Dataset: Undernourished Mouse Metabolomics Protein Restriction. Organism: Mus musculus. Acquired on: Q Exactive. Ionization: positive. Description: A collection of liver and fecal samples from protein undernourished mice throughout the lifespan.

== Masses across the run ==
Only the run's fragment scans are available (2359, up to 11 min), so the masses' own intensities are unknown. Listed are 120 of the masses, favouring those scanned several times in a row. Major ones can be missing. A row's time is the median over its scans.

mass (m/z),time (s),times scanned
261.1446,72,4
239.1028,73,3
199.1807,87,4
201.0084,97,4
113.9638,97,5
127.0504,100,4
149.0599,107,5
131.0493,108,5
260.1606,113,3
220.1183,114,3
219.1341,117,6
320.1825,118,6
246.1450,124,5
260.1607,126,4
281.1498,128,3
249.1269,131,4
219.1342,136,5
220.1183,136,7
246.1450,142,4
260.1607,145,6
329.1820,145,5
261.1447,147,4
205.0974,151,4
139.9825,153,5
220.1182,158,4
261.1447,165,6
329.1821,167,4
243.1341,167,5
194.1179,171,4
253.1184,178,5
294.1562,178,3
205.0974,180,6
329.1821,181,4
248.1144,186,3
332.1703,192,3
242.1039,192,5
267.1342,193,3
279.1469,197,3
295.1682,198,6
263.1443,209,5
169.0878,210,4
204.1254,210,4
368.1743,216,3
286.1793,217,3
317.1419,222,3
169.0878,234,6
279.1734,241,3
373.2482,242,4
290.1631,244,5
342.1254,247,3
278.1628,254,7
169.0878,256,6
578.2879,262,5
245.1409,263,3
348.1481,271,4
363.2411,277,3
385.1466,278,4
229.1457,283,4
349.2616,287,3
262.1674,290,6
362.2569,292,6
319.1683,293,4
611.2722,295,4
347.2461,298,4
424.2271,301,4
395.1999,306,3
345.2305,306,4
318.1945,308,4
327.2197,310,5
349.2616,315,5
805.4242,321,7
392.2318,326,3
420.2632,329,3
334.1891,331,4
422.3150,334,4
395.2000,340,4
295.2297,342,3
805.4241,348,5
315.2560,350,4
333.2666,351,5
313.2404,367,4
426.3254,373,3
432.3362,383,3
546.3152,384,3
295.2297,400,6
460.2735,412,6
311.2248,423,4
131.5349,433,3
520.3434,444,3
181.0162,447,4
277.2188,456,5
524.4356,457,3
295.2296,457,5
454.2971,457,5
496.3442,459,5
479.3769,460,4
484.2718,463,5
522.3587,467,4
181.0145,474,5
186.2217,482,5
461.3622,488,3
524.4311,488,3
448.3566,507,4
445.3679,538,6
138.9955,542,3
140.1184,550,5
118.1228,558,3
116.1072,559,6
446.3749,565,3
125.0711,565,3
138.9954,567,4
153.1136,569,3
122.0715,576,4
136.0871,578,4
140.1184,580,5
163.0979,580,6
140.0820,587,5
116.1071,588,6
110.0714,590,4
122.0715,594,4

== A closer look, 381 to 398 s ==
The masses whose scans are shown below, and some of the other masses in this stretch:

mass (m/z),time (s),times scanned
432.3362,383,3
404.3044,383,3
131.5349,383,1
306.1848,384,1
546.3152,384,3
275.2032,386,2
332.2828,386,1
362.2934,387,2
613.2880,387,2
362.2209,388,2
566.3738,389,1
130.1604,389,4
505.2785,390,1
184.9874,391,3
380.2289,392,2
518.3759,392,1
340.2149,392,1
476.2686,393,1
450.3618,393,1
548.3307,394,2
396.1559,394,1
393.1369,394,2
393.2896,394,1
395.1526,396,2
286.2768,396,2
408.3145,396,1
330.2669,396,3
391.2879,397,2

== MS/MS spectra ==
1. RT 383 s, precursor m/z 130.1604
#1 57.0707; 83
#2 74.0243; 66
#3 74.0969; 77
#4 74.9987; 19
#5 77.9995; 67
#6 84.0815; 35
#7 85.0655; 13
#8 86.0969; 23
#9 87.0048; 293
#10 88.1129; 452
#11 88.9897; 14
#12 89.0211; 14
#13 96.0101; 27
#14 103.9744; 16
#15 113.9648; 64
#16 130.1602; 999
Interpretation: Composition C8H20N+; not identified further. Likely class: Organonitrogen compounds. A better scan would help confirm this.
Assigned peaks:
  57.0707 = C4H9+ (loss of C4H11N)
  74.0969 = C4H12N+ (loss of C4H8)
  86.0969 = C5H12N+ (loss of C3H8)
  88.1129 = C5H14N+ (loss of C3H6)
  130.1602 = C8H20N+ (precursor)

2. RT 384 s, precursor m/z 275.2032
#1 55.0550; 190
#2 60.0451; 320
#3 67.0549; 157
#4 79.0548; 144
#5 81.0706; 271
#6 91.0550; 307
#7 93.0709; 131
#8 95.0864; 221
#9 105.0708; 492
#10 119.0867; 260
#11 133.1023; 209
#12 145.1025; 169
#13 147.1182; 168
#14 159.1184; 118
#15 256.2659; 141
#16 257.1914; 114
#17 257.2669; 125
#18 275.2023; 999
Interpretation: Composition C18H27O2+; not identified further. Another ion of the same compound would help confirm this.
Assigned peaks:
  55.0550 = C4H7+
  67.0549 = C5H7+
  79.0548 = C6H7+ (loss of C12H20O2)
  81.0706 = C6H9+ (loss of C12H18O2)
  91.0550 = C7H7+ (loss of C11H20O2)
  93.0709 = C7H9+ (loss of C11H18O2)
  95.0864 = C7H11+ (loss of C11H16O2)
  105.0708 = C8H9+ (loss of C10H18O2)
  119.0867 = C9H11+ (loss of C9H16O2)
  133.1023 = C10H13+ (loss of C8H14O2)
  145.1025 = C11H13+ (loss of C7H14O2)
  147.1182 = C11H15+ (loss of C7H12O2)
  159.1184 = C12H15+ (loss of C6H12O2)
  257.1914 = C18H25O+ (loss of H2O)
  275.2023 = C18H27O2+ (precursor)

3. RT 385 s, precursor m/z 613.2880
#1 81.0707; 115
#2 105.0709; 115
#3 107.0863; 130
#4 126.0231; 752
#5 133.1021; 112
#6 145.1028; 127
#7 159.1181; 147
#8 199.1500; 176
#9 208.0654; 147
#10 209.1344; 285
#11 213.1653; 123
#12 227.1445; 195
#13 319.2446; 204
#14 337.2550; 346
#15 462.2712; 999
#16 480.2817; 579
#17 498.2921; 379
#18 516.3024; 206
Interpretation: [M+NH4]+ of C26H45NO10S2; a weak lead is 3-Sulfocholyltaurine, CC(CCC(=O)NCCS(=O)(=O)O)C1CCC2C3C(O)CC4CC(OS(=O)(=O)O)CCC4(C)C3CC(O)C12C or something close to it.
Chance of each structure for C26H45NO10S2 [M+NH4]+:
  3-Sulfocholyltaurine, CC(CCC(=O)NCCS(=O)(=O)O)C1CCC2C3C(O)CC4CC(OS(=O)(=O)O)CCC4(C)C3CC(O)C12C, p=26%
  CC(CCC(=O)NCCS(=O)(=O)O)C1CCC2C3C(OS(=O)(=O)O)CC4CC(O)CCC4(C)C3CC(O)C12C, p=16%
  something else, p=58%
Assigned peaks:
  81.0707 = C6H9+
  105.0709 = C8H9+
  107.0863 = C8H11+
  126.0231 = C2H8NO3S+
  133.1021 = C10H13+
  145.1028 = C11H13+
  159.1181 = C12H15+
  199.1500 = C15H19+
  208.0654 = C7H14NO4S+
  213.1653 = C16H21+
  227.1445 = C16H19O+
  498.2921 = C23H48NO6S2+ (loss of C3HNO4)
  516.3024 = C26H46NO7S+ (loss of H3NO3S)

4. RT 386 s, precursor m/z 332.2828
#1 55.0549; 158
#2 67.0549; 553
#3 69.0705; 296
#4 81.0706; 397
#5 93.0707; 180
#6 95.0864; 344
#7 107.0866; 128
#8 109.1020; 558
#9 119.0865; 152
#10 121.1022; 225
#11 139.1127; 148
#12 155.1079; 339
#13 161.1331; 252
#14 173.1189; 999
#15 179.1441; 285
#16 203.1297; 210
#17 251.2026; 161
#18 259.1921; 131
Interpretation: Ion C18H38NO4+, likely [M+NH4]+ of C18H34O4; structure open.
Assigned peaks:
  55.0549 = C4H7+
  67.0549 = C5H7+
  69.0705 = C5H9+
  81.0706 = C6H9+
  93.0707 = C7H9+
  95.0864 = C7H11+
  107.0866 = C8H11+
  109.1020 = C8H13+
  119.0865 = C9H11+
  121.1022 = C9H13+
  139.1127 = C9H15O+
  155.1079 = C9H15O2+
  161.1331 = C12H17+
  173.1189 = C9H17O3+ (loss of C9H21NO)
  179.1441 = C12H19O+
  203.1297 = C10H19O4+ (loss of C8H19N)
  251.2026 = C16H27O2+
  259.1921 = C14H27O4+ (loss of C4H11N)

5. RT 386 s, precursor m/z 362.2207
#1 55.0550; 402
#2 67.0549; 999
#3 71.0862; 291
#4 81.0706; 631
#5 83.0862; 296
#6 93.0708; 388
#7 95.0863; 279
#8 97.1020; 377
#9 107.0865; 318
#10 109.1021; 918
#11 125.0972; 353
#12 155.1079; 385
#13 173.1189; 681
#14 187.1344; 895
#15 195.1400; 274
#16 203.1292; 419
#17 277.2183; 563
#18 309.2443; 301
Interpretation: Ranked ion formulas (unconfirmed): C17H32NO7+ 0.30. Small ions: 97.1020 C7H13+, 83.0862 C6H11+, 71.0862 C5H11+, 55.0550 C4H7+.

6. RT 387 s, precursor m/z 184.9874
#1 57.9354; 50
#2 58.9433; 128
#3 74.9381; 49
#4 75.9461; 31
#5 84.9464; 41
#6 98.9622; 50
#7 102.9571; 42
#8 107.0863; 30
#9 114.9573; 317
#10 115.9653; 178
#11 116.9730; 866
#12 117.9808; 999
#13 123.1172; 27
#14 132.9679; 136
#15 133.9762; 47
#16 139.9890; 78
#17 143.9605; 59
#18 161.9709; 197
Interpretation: Reads as inorganic or metal-containing ion.

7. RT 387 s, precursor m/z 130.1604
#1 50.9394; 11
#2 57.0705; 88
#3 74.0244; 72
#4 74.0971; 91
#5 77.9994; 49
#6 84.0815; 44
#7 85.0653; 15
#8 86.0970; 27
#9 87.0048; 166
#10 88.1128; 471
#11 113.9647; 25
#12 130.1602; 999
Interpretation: Composition C8H20N+; not identified further. A better scan would help confirm this.
Assigned peaks:
  57.0705 = C4H9+ (loss of C4H11N)
  74.0971 = C4H12N+ (loss of C4H8)
  86.0970 = C5H12N+ (loss of C3H8)
  88.1128 = C5H14N+ (loss of C3H6)
  130.1602 = C8H20N+ (precursor)

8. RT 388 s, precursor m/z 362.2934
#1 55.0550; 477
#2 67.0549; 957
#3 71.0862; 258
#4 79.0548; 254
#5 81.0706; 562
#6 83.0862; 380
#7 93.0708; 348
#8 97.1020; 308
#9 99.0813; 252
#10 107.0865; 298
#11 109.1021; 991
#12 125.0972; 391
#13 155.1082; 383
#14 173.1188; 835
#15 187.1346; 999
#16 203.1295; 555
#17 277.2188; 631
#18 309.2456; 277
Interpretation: A weak lead: FA 18:1;O3 methyl ester, C19H36O5, [M+NH4]+.
Assigned peaks:
  55.0550 = C4H7+
  67.0549 = C5H7+
  71.0862 = C5H11+
  79.0548 = C6H7+
  81.0706 = C6H9+
  83.0862 = C6H11+
  93.0708 = C7H9+
  97.1020 = C7H13+
  99.0813 = C6H11O+
  107.0865 = C8H11+
  109.1021 = C8H13+
  125.0972 = C8H13O+
  155.1082 = C9H15O2+
  173.1188 = C9H17O3+ (loss of C10H23NO2)
  187.1346 = C10H19O3+ (loss of C9H21NO2)
  203.1295 = C10H19O4+ (loss of C9H21NO)
  277.2188 = C18H29O2+
  309.2456 = C19H33O3+ (loss of 2 H2O + NH3)

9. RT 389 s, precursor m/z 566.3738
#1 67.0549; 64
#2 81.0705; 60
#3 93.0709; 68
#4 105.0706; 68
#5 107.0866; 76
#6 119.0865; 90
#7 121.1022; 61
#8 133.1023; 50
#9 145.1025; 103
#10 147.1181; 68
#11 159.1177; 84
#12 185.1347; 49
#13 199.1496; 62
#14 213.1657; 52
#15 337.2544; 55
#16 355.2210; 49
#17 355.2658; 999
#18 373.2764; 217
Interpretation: Ion C31H52NO8+, likely [M+NH4]+ of C31H48O8; structure open. Likely class: Steroids and steroid derivatives.
Assigned peaks:
  67.0549 = C5H7+
  81.0705 = C6H9+
  93.0709 = C7H9+
  105.0706 = C8H9+
  107.0866 = C8H11+
  119.0865 = C9H11+
  121.1022 = C9H13+
  133.1023 = C10H13+
  145.1025 = C11H13+
  147.1181 = C11H15+
  159.1177 = C12H15+
  185.1347 = C14H17+
  199.1496 = C15H19+
  213.1657 = C16H21+
  355.2658 = C24H35O2+
  373.2764 = C24H37O3+ (loss of C7H15NO5)

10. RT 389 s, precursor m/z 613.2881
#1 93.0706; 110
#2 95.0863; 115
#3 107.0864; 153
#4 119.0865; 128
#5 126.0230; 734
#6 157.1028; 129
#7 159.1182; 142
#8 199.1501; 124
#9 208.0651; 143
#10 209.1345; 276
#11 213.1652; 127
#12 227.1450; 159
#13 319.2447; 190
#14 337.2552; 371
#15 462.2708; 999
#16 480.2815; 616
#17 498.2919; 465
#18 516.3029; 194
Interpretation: [M+NH4]+ of C26H45NO10S2; a weak lead is 3-Sulfocholyltaurine, CC(CCC(=O)NCCS(=O)(=O)O)C1CCC2C3C(O)CC4CC(OS(=O)(=O)O)CCC4(C)C3CC(O)C12C or something close to it.
Chance of each structure for C26H45NO10S2 [M+NH4]+:
  3-Sulfocholyltaurine, CC(CCC(=O)NCCS(=O)(=O)O)C1CCC2C3C(O)CC4CC(OS(=O)(=O)O)CCC4(C)C3CC(O)C12C, p=26%
  CC(CCC(=O)NCCS(=O)(=O)O)C1CCC2C3C(OS(=O)(=O)O)CC4CC(O)CCC4(C)C3CC(O)C12C, p=16%
  something else, p=58%
Assigned peaks:
  93.0706 = C7H9+
  95.0863 = C7H11+
  107.0864 = C8H11+
  119.0865 = C9H11+
  126.0230 = C2H8NO3S+
  157.1028 = C12H13+
  159.1182 = C12H15+
  199.1501 = C15H19+
  208.0651 = C7H14NO4S+
  213.1652 = C16H21+
  227.1450 = C16H19O+
  498.2919 = C23H48NO6S2+ (loss of C3HNO4)
  516.3029 = C26H46NO7S+ (loss of H3NO3S)

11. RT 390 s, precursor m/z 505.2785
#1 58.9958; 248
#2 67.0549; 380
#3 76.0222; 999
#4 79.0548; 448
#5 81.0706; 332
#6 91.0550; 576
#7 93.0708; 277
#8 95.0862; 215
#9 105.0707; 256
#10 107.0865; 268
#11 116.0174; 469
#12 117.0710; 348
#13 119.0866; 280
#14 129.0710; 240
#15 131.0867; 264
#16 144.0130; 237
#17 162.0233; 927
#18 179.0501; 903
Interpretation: Not annotated.

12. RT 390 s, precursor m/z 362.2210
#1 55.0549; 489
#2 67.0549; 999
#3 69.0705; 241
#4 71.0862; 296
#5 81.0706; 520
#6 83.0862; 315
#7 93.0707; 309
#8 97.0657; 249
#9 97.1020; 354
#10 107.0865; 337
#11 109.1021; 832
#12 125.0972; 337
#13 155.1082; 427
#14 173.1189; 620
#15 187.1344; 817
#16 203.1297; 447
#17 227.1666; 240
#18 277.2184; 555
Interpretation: Tentative composition C21H32NO2S+. Another ion of the same compound would help confirm this.
Assigned peaks:
  55.0549 = C4H7+
  67.0549 = C5H7+
  69.0705 = C5H9+
  71.0862 = C5H11+
  81.0706 = C6H9+
  83.0862 = C6H11+
  93.0707 = C7H9+
  97.0657 = C6H9O+
  97.1020 = C7H13+
  107.0865 = C8H11+
  109.1021 = C8H13+
  125.0972 = C8H13O+
  155.1082 = C9H15O2+
  277.2184 = C18H29O2+ (loss of C3H3NS)

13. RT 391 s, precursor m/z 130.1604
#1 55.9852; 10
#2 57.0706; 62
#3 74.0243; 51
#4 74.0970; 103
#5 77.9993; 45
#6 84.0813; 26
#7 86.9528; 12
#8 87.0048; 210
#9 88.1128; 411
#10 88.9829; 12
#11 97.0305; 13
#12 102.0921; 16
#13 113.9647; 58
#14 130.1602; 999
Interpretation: Composition C8H20N+; not identified further. Likely class: Organonitrogen compounds. A better scan would help confirm this.
Assigned peaks:
  57.0706 = C4H9+ (loss of C4H11N)
  74.0970 = C4H12N+ (loss of C4H8)
  88.1128 = C5H14N+ (loss of C3H6)
  130.1602 = C8H20N+ (precursor)

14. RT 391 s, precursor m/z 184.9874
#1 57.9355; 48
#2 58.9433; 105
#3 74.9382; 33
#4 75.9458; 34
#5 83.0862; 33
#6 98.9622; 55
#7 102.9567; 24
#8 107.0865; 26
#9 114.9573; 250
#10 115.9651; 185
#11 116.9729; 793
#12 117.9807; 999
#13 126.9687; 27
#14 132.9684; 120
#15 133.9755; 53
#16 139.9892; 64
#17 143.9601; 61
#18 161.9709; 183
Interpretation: Reads as inorganic or metal-containing ion.

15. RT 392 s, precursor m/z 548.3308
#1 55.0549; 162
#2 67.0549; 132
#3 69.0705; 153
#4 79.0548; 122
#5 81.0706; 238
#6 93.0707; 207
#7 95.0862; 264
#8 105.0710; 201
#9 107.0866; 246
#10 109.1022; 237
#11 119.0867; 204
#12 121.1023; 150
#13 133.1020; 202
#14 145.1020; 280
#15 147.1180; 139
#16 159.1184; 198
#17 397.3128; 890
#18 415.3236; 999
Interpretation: Tentative composition C27H51NO8P+. Likely class: Steroids and steroid derivatives.
Assigned peaks:
  55.0549 = C4H7+
  67.0549 = C5H7+
  69.0705 = C5H9+
  79.0548 = C6H7+
  81.0706 = C6H9+
  93.0707 = C7H9+
  95.0862 = C7H11+
  105.0710 = C8H9+
  107.0866 = C8H11+
  109.1022 = C8H13+
  119.0867 = C9H11+
  121.1023 = C9H13+
  133.1020 = C10H13+
  145.1020 = C11H13+
  147.1180 = C11H15+
  159.1184 = C12H15+
  397.3128 = C20H46O5P+ (loss of C7H5NO3)

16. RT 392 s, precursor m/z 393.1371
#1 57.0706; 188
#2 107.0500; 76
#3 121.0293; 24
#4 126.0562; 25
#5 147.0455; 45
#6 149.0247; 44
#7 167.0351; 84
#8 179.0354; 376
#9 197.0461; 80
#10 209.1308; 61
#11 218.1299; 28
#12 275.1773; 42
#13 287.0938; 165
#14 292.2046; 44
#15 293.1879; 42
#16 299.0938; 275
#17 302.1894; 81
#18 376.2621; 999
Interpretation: Composition C23H21O6+; not identified further. Likely class: Diarylheptanoids.
Assigned peaks:
  57.0706 = C4H9+
  107.0500 = C7H7O+
  147.0455 = C9H7O2+
  149.0247 = C8H5O3+
  167.0351 = C8H7O4+
  179.0354 = C9H7O4+
  197.0461 = C9H9O5+ (loss of C14H12O)
  287.0938 = C16H15O5+ (loss of C7H6O)
  299.0938 = C17H15O5+ (loss of C6H6O)

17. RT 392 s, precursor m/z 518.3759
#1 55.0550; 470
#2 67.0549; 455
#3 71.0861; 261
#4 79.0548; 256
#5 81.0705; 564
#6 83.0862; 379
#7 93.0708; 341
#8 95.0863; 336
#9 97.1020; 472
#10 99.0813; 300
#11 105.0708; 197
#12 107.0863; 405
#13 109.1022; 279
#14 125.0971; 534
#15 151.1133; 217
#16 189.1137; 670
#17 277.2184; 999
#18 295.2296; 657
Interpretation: Ranked ion formulas (unconfirmed): C27H52NO8+ 0.13. Small ions: 97.1020 C7H13+, 83.0862 C6H11+, 71.0861 C5H11+, 55.0550 C4H7+.

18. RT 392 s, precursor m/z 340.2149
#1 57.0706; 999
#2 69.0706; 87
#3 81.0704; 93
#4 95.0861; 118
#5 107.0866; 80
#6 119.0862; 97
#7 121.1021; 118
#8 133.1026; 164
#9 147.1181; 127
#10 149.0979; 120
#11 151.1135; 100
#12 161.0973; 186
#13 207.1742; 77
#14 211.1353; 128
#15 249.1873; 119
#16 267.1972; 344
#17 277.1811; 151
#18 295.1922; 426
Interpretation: Composition C18H30NO5+; not identified further. A better scan would help confirm this.
Assigned peaks:
  57.0706 = C4H9+
  69.0706 = C5H9+
  81.0704 = C6H9+
  95.0861 = C7H11+
  107.0866 = C8H11+
  119.0862 = C9H11+
  121.1021 = C9H13+
  133.1026 = C10H13+
  147.1181 = C11H15+ (loss of C7H15NO5)
  149.0979 = C10H13O+ (loss of C8H17NO4)
  151.1135 = C10H15O+ (loss of C8H15NO4)
  161.0973 = C11H13O+ (loss of C7H17NO4)
  207.1742 = C14H23O+ (loss of C4H7NO4)
  211.1353 = C12H19O3+ (loss of C6H11NO2)
  249.1873 = C16H25O2+ (loss of C2H5NO3)
  267.1972 = C16H27O3+ (loss of C2H3NO2)
  277.1811 = C17H25O3+ (loss of CH5NO2)
  295.1922 = C17H27O4+ (loss of CH3NO)

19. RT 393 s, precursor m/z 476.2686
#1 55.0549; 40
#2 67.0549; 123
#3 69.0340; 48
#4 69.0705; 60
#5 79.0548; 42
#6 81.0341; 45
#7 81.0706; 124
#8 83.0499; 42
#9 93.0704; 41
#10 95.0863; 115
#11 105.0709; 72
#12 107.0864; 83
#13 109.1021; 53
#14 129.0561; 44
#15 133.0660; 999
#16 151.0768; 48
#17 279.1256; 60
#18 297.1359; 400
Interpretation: Tentative composition C26H38NO7+. A better scan would help confirm this.
Assigned peaks:
  67.0549 = C5H7+
  69.0340 = C4H5O+
  69.0705 = C5H9+
  79.0548 = C6H7+
  81.0341 = C5H5O+
  81.0706 = C6H9+
  83.0499 = C5H7O+
  93.0704 = C7H9+
  95.0863 = C7H11+
  105.0709 = C8H9+
  107.0864 = C8H11+
  109.1021 = C8H13+
  129.0561 = C6H9O3+
  133.0660 = C9H9O+
  151.0768 = C9H11O2+
  279.1256 = C15H19O5+ (loss of C11H19NO2)
  297.1359 = C15H21O6+ (loss of C11H17NO)

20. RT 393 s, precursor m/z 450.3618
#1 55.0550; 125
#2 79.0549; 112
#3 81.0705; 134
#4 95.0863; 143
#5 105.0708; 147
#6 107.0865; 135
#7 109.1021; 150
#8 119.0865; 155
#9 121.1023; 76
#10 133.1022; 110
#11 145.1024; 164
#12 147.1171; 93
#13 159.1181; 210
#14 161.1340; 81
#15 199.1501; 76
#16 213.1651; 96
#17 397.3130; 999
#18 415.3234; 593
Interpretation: Ion C27H48NO4+, likely [M+NH4]+ of C27H44O4; structure open. A better scan would help confirm this.
Chance of each structure for C27H44O4 [M+NH4]+:
  Calcitetrol, C=C1C(=CC=C2CCCC3(C)C2CCC3C(C)CCC(O)C(C)(C)O)CC(O)CC1O, p=16%
  C=C1CCC(O)CC1=CC=C1CCCC2(C)C1CCC2C(C)CCC(O)C(C)(O)CO, p=5%
  1-alpha-25,26-dihydroxy-vitamin D3, C=C1C(=CC=C2CCCC3(C)C2CCC3C(C)CCCC(C)(O)CO)CC(O)CC1O, p=4%
  something else, p=75%
Assigned peaks:
  55.0550 = C4H7+
  79.0549 = C6H7+
  81.0705 = C6H9+
  95.0863 = C7H11+
  105.0708 = C8H9+
  107.0865 = C8H11+
  109.1021 = C8H13+
  119.0865 = C9H11+
  121.1023 = C9H13+
  133.1022 = C10H13+
  145.1024 = C11H13+
  147.1171 = C11H15+
  159.1181 = C12H15+
  161.1340 = C12H17+
  199.1501 = C15H19+
  213.1651 = C16H21+
  397.3130 = C27H41O2+ (loss of 2 H2O + NH3)
  415.3234 = C27H43O3+ (loss of H2O + NH3)

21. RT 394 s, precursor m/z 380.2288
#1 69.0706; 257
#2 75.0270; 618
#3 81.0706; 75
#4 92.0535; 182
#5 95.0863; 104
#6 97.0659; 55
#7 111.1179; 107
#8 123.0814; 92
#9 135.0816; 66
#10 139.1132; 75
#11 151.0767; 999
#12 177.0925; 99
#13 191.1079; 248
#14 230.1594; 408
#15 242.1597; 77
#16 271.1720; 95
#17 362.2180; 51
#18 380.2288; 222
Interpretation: Ion C21H34NO3S+, likely [M+H]+ of C21H33NO3S; structure open.
Chance of each structure for C21H33NO3S [M+H]+:
  CSCCNC(=O)C(C)CCCC1(C)CCc2cc(O)c(C)c(C)c2O1 (in silico), p=21%
  something else, p=79%
Assigned peaks:
  69.0706 = C5H9+
  75.0270 = C3H7S+
  81.0706 = C6H9+
  92.0535 = C3H10NS+
  95.0863 = C7H11+
  97.0659 = C6H9O+
  111.1179 = C8H15+
  123.0814 = C8H11O+
  135.0816 = C9H11O+
  139.1132 = C9H15O+
  151.0767 = C9H11O2+
  177.0925 = C11H13O2+
  191.1079 = C12H15O2+ (loss of C9H19NOS)
  230.1594 = C12H24NOS+ (loss of C9H10O2)
  242.1597 = C13H24NOS+ (loss of C8H10O2)
  362.2180 = C21H32NO2S+ (loss of H2O)
  380.2288 = C21H34NO3S+ (precursor)

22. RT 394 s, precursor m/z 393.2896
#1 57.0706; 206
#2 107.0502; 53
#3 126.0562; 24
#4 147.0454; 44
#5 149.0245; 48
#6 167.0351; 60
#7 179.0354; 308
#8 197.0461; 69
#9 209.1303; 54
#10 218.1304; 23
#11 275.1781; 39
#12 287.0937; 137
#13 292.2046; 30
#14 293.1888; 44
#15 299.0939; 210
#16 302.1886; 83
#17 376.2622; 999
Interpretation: Tentatively CC(C)(C)C(=O)Nc1cc(NC(=O)C(C)(C)C)cc(NC(=O)C(C)(C)C)c1 (C21H33N3O3, [M+NH4]+). A better scan would help confirm this.
Chance of each structure for C21H33N3O3 [M+NH4]+:
  CC(C)(C)C(=O)Nc1cc(NC(=O)C(C)(C)C)cc(NC(=O)C(C)(C)C)c1, p=56%
  something else, p=44%
Assigned peaks:
  57.0706 = C4H9+
  107.0502 = C7H7O+
  147.0454 = C9H7O2+
  149.0245 = C8H5O3+
  209.1303 = C11H17N2O2+ (loss of C10H20N2O)
  293.1888 = C16H25N2O3+ (loss of C5H12N2)
  376.2622 = C21H34N3O3+ (loss of NH3)

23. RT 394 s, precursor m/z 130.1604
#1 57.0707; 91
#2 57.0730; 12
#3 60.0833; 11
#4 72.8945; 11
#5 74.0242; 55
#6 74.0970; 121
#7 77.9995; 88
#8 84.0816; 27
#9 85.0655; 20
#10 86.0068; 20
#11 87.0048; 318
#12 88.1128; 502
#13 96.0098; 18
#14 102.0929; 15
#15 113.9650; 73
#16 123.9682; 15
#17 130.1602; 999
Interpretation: Composition C8H20N+; not identified further. A better scan would help confirm this.
Assigned peaks:
  57.0707 = C4H9+ (loss of C4H11N)
  74.0970 = C4H12N+ (loss of C4H8)
  88.1128 = C5H14N+ (loss of C3H6)
  130.1602 = C8H20N+ (precursor)

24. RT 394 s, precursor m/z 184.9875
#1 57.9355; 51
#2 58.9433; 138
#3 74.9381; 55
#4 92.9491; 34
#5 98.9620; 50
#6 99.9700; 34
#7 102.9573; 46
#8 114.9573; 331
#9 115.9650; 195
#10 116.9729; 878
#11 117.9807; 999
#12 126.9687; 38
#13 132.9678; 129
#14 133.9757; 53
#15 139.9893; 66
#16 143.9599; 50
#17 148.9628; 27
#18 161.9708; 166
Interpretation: Reads as inorganic or metal-containing ion.

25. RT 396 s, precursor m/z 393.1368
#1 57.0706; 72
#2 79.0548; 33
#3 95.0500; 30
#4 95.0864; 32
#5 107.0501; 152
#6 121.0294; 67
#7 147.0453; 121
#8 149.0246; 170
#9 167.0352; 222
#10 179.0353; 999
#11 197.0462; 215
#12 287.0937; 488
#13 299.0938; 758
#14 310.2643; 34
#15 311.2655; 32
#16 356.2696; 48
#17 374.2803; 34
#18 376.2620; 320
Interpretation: Level 3: related to the [M+H]+ ion of 2',4'-dihydroxy-3'-(2-hydroxy benzyl)-6'-methoxy chalcone, COc1cc(O)c(Cc2ccccc2O)c(O)c1C(=O)C=Cc1ccccc1, with +O (+15.9949 Da). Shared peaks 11, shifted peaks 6. Ion C23H21O6+, neutral C23H20O6. Probably an extra oxygen (hydroxylated or oxidized form); the site is not known. Treat the relationship as a lead only.
Assigned peaks:
  79.0548 = C6H7+
  95.0500 = C6H7O+
  107.0501 = C7H7O+
  121.0294 = C7H5O2+
  147.0453 = C9H7O2+
  149.0246 = C8H5O3+
  167.0352 = C8H7O4+
  179.0353 = C9H7O4+
  197.0462 = C9H9O5+ (loss of C14H12O)
  287.0937 = C16H15O5+ (loss of C7H6O)
  299.0938 = C17H15O5+ (loss of C6H6O)

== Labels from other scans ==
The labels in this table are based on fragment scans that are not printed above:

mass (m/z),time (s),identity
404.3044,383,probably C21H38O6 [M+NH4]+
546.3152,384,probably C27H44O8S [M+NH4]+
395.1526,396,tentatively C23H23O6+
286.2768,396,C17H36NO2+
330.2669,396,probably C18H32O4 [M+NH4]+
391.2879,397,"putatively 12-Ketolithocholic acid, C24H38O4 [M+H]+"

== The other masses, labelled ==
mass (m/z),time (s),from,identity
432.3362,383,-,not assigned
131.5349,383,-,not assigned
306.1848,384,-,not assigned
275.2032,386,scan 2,probably C18H27O2+
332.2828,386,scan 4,probably C18H34O4 [M+NH4]+
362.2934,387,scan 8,"tentatively FA 18:1;O3 methyl ester, C19H36O5 [M+NH4]+"
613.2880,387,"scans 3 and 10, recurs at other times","tentatively 3-Sulfocholyltaurine or an isomer, C26H45NO10S2 [M+NH4]+ (perhaps background, or a peak's tail)"
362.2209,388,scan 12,tentatively C21H32NO2S+
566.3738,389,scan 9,probably C31H48O8 [M+NH4]+
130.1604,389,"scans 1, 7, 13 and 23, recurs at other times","probably C8H20N+ (perhaps background, or a peak's tail)"
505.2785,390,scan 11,not assigned
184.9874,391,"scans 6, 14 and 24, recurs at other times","probably an inorganic or metal-containing ion (perhaps background, or a peak's tail)"
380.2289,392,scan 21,probably C21H33NO3S [M+H]+
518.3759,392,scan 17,not assigned
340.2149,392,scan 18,probably C18H30NO5+
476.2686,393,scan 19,tentatively C26H38NO7+
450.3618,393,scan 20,probably C27H44O4 [M+NH4]+
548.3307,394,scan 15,tentatively C27H51NO8P+
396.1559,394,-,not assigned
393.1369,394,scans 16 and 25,probably C23H20O6 [M+H]+
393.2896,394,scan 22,"tentatively CC(C)(C)C(=O)Nc1cc(NC(=O)C(C)(C)C)cc(NC(=O)C(C)(C)C)c1, C21H33N3O3 [M+NH4]+, usually a lab contaminant"
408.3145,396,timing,probably [M+NH4]+ of the molecule that gives 391.2879 (putatively 12-Ketolithocholic acid)

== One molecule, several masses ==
- At 397 s, 2 masses probably come from one molecule, putatively 12-Ketolithocholic acid (C24H38O4): 391.2879 [M+H]+ and 408.3145 [M+NH4]+.